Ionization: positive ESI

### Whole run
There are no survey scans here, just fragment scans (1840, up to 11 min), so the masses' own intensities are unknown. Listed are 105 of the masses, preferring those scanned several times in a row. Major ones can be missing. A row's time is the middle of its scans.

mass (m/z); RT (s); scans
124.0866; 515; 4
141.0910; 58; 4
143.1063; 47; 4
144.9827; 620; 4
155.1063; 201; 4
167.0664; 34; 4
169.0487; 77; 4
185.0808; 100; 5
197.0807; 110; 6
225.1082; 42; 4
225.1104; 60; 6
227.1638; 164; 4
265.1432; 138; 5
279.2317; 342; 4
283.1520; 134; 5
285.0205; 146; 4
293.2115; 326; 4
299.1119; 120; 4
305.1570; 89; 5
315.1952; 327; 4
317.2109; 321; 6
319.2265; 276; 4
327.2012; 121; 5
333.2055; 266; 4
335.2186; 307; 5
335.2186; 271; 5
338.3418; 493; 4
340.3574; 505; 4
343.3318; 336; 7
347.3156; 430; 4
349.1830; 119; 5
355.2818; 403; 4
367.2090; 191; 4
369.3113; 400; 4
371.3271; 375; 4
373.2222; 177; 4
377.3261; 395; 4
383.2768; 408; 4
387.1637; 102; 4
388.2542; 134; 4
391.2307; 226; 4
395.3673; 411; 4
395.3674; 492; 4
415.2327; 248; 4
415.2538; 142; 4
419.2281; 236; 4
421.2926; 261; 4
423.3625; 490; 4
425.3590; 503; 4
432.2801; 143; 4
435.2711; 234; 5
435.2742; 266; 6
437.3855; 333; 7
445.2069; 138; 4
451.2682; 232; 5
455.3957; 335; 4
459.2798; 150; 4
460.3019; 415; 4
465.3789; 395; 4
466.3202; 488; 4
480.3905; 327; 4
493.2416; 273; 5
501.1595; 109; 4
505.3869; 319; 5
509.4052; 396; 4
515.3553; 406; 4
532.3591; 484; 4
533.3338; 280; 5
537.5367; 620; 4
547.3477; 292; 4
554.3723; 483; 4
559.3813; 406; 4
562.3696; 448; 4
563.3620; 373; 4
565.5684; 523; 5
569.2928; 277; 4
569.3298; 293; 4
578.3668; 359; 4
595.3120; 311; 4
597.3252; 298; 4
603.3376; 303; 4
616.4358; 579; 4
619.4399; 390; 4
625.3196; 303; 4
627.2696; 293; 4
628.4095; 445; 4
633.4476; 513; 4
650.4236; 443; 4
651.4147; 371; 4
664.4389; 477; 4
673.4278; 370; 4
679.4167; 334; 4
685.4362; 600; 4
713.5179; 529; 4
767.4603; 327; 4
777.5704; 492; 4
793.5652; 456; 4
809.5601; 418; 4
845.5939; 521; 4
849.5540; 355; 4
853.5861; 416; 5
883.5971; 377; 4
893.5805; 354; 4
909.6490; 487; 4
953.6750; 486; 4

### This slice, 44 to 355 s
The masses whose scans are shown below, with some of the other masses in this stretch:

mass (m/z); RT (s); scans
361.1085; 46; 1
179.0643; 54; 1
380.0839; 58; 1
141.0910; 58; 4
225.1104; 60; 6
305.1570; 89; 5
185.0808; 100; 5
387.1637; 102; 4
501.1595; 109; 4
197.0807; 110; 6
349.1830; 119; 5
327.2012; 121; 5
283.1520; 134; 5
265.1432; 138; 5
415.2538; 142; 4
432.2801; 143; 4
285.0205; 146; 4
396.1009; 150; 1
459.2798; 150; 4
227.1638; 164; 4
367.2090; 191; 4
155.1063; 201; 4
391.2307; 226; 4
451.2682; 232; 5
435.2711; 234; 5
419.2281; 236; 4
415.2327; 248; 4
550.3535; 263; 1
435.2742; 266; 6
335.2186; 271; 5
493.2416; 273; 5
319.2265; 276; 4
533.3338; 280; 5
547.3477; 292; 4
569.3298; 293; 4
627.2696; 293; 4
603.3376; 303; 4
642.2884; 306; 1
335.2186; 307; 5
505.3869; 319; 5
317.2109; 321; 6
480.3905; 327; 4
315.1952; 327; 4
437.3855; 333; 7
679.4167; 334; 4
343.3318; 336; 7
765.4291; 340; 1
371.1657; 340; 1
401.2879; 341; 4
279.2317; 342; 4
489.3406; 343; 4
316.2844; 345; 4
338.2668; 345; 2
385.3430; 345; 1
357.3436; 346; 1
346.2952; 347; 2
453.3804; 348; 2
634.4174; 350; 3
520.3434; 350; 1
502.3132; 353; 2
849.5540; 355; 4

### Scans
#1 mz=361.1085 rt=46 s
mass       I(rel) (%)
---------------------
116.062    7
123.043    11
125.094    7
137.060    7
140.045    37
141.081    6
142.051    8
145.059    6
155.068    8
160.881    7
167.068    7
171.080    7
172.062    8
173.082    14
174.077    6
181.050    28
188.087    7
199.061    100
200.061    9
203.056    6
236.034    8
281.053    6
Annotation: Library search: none. No confident formula. Fragments with one fitting formula: 140.045 C5H6N3O2+.

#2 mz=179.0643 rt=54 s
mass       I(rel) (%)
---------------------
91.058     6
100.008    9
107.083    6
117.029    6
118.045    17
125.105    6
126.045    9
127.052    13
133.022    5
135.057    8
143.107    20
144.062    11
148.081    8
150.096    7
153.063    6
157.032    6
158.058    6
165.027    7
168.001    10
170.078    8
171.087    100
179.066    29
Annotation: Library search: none. No confident formula.

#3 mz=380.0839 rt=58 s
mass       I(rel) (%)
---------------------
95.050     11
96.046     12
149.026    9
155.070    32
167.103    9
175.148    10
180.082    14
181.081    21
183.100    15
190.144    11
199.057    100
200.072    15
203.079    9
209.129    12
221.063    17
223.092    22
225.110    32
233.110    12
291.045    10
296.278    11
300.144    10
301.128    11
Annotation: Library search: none. Ranked ion formulas (unconfirmed): C15H20FKN3O3S+ 0.44. Fragments with one fitting formula: 155.070 C8H11O3+.

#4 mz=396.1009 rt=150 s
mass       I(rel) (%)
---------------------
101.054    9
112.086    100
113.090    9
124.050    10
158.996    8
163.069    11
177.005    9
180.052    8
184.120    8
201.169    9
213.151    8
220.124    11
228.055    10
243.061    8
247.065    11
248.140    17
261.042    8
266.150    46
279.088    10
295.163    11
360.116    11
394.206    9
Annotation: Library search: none. No confident formula. Fragments with one fitting formula: 124.050 C5H6N3O+, 112.086 C5H10N3+.

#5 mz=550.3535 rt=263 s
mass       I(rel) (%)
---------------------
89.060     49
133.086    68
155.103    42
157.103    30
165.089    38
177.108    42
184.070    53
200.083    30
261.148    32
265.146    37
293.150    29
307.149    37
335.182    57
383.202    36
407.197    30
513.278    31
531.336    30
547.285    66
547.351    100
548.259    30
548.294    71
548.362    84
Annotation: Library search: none. No confident formula. Fragments with one fitting formula: 133.086 C6H13O3+, 89.060 C4H9O2+. Commonly read as 133.086 (polyethylene glycol unit), 89.060 (polyethylene glycol unit), though other structures fit.

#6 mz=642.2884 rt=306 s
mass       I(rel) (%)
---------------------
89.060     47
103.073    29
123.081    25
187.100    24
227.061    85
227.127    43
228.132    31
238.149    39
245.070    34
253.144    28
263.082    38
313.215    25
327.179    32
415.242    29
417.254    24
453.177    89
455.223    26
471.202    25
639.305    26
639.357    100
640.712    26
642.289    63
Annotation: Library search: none. No confident formula. Fragments with one fitting formula: 123.081 C8H11O+, 89.060 C4H9O2+. Commonly read as 89.060 (polyethylene glycol unit), though other structures fit.

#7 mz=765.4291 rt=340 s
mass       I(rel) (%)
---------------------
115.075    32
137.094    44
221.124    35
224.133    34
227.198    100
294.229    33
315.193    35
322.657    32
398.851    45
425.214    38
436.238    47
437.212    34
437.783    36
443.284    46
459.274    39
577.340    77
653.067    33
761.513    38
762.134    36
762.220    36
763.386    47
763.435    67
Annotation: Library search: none. No confident formula. Fragments with one fitting formula: 115.075 C6H11O2+.

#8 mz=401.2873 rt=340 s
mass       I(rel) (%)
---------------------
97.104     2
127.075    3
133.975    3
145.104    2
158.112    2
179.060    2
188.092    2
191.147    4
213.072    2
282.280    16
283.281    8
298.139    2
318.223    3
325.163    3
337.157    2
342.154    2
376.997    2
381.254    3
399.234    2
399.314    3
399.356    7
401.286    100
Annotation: Best ion formula, uncertain: C20H42NaO6+. Another ion of the same compound would help confirm this.

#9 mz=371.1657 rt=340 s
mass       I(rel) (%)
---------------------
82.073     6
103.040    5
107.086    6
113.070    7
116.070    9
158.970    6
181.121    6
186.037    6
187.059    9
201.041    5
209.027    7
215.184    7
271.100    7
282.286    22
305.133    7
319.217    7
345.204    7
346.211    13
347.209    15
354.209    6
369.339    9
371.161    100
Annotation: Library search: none. No confident formula. Fragments with one fitting formula: 116.070 C5H10NO2+, 107.086 C8H11+.

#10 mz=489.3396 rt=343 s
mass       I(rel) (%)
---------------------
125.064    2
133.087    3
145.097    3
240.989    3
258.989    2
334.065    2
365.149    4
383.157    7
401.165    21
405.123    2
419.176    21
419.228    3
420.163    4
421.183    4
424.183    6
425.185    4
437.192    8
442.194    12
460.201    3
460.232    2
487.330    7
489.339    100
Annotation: Composition C24H50NaO8+; not identified further. Another ion of the same compound would help confirm this.

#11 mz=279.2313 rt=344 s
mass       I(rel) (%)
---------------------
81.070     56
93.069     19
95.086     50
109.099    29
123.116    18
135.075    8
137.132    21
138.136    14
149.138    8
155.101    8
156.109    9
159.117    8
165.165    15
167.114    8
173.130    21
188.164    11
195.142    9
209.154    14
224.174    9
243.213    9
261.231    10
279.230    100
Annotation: Composition C18H31O2+; not identified further.

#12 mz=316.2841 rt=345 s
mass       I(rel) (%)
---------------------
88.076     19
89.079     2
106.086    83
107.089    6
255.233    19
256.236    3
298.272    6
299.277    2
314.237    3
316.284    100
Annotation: C18H38NO3+; most likely C18H37NO3 as [M+H]+. No structure assigned. This scan alone may not settle the call. (p = 0.87).
Fragment ions:
- 316.284 precursor
- 298.272 C18H36NO2+ (H2O lost)
- 106.086 C4H12NO2+
- 88.076 C4H10NO+
Candidates for C18H37NO3 [M+H]+, with the chance of each:
- 39% N,N-bis(2-hydroxyethyl)tetradecanamide, CCCCCCCCCCCCCC(=O)N(CCO)CCO
- 61% other

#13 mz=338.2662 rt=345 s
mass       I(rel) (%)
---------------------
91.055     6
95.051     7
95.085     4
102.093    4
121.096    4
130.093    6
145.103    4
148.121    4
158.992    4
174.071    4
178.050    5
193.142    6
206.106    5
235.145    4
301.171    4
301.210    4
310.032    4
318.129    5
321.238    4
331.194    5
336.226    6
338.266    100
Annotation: Appears at about the same time as scan 12, and together they fit one molecule, C18H37NO3, as [M+H]+ there and [M+Na]+ here. The ion is then C18H37NNaO3+.

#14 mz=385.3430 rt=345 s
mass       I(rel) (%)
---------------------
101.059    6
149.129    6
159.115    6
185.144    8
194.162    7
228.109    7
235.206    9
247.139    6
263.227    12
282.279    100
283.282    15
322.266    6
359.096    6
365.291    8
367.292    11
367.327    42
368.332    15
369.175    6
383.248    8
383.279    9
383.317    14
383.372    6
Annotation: Best ion formula, uncertain: C22H45N2O3+.

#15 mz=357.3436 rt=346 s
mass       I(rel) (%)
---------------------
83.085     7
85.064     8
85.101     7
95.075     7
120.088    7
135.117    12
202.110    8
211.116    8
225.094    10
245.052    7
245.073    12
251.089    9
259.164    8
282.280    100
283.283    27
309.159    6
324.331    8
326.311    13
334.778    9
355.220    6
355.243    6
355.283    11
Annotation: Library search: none. No confident formula. Fragments with one fitting formula: 85.101 C6H13+, 83.085 C6H11+.

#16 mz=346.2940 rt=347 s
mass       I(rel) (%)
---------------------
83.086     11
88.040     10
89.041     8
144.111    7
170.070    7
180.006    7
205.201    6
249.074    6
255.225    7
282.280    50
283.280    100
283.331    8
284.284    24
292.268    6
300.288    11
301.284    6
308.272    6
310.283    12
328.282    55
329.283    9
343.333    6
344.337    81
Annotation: Composition C19H40NO4+; not identified further. This scan alone may not settle the call. Some main peaks are unassigned, so the spectrum may be mixed.

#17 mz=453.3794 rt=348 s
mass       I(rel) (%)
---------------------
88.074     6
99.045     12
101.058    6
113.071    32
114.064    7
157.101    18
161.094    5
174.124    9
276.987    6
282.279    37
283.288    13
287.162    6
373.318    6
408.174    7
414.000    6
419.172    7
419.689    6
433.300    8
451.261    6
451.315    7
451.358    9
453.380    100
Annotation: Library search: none. Ranked ion formulas (unconfirmed): C25H49N4O3+ 0.11. Fragments with one fitting formula: 157.101 C12H13+, 113.071 C5H9N2O+.

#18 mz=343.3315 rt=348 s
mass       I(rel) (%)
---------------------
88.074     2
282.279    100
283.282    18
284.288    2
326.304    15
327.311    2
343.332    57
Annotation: C20H43N2O2+; most likely C20H42N2O2 as [M+H]+. No structure assigned. (p = 0.99).
Fragment ions:
- 343.332 precursor
- 326.304 C20H40NO2+ (NH3 lost)
- 282.279 C18H36NO+ (C2H7NO lost)

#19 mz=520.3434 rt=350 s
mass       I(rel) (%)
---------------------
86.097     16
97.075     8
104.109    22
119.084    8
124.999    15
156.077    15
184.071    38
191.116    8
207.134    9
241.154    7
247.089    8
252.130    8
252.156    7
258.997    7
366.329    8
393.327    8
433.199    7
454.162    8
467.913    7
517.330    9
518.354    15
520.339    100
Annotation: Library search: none. No confident formula. Fragments with one fitting formula: 156.077 C6H10N3O2+, 97.075 C5H9N2+.

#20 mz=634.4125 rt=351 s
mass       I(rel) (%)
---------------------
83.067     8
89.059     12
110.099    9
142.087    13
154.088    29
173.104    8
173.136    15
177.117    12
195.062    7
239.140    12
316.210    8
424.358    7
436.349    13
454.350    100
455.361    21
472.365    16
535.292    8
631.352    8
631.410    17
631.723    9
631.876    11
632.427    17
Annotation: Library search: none. No confident formula. Neutral losses: C6H12O6 to 454.350. Fragments with one fitting formula: 89.059 C4H9O2+.

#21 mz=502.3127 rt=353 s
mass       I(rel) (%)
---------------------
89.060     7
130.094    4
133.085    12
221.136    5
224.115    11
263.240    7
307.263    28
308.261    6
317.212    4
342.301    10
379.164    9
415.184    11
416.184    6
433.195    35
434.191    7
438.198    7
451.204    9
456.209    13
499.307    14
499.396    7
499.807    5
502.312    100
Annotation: Best ion formula, uncertain: C27H45NNaO6+. This scan alone may not settle the call.

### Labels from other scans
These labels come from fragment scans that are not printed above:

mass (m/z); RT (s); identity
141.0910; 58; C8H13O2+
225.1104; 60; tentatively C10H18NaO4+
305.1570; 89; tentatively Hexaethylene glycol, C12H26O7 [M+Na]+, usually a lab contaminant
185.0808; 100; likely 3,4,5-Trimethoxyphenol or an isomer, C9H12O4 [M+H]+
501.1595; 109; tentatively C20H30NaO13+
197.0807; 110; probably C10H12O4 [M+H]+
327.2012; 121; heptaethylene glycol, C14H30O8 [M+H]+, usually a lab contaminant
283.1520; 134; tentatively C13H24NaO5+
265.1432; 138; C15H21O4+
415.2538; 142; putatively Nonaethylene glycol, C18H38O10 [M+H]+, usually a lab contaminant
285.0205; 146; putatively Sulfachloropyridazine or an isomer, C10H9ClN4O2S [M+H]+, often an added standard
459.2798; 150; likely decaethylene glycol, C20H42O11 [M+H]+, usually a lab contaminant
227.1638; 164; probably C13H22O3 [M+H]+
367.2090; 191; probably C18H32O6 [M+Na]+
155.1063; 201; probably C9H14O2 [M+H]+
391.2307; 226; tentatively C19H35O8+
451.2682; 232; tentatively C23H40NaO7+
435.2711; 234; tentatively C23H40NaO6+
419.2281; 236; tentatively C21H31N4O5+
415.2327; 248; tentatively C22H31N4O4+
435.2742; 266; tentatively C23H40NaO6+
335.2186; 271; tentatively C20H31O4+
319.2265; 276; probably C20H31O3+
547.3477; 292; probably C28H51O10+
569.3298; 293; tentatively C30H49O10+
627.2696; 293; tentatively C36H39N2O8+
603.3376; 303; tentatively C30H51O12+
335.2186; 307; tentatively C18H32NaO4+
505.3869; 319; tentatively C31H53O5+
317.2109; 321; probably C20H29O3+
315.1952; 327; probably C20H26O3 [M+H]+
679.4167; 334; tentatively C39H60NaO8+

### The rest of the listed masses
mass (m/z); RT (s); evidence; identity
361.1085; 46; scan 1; unlabelled
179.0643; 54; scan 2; unlabelled
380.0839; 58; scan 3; unlabelled
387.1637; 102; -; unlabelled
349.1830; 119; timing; probably [M+Na]+ of the molecule that gives 327.2012 (heptaethylene glycol), usually a lab contaminant
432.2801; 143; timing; probably [M+NH4]+ of the molecule that gives 415.2538 (putatively Nonaethylene glycol), usually a lab contaminant
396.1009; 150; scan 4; unlabelled
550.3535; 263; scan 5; unlabelled
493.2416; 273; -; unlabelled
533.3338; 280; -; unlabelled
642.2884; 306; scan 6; unlabelled
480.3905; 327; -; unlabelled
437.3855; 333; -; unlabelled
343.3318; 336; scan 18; probably C20H42N2O2 [M+H]+
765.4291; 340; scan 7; unlabelled
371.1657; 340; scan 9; unlabelled
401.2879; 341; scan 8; tentatively C20H42NaO6+
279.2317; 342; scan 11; probably C18H31O2+
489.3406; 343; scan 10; probably C24H50NaO8+
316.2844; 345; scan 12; probably C18H37NO3 [M+H]+
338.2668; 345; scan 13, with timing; probably [M+Na]+ of the molecule that gives 316.2844 (C18H37NO3)
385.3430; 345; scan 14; tentatively C22H45N2O3+
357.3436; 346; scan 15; unlabelled
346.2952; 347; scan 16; probably C19H40NO4+ (the spectrum may be mixed)
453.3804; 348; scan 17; unlabelled
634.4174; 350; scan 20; unlabelled
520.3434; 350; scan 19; unlabelled
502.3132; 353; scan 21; tentatively C27H45NNaO6+, in a PEG-type series, so probably a contaminant
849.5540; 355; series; likely an ethoxylated polymer, one of a series 44.026 Da apart in neutral mass

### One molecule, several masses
- At 121 s, 2 masses probably come from one molecule, heptaethylene glycol (C14H30O8), usually a lab contaminant: 327.2012 [M+H]+ and 349.1830 [M+Na]+.
- At 142 s, 2 masses probably come from one molecule, putatively Nonaethylene glycol (C18H38O10), usually a lab contaminant: 415.2538 [M+H]+ and 432.2801 [M+NH4]+.
- At 345 s, 2 masses probably come from one molecule, C18H37NO3: 316.2844 [M+H]+ and 338.2668 [M+Na]+.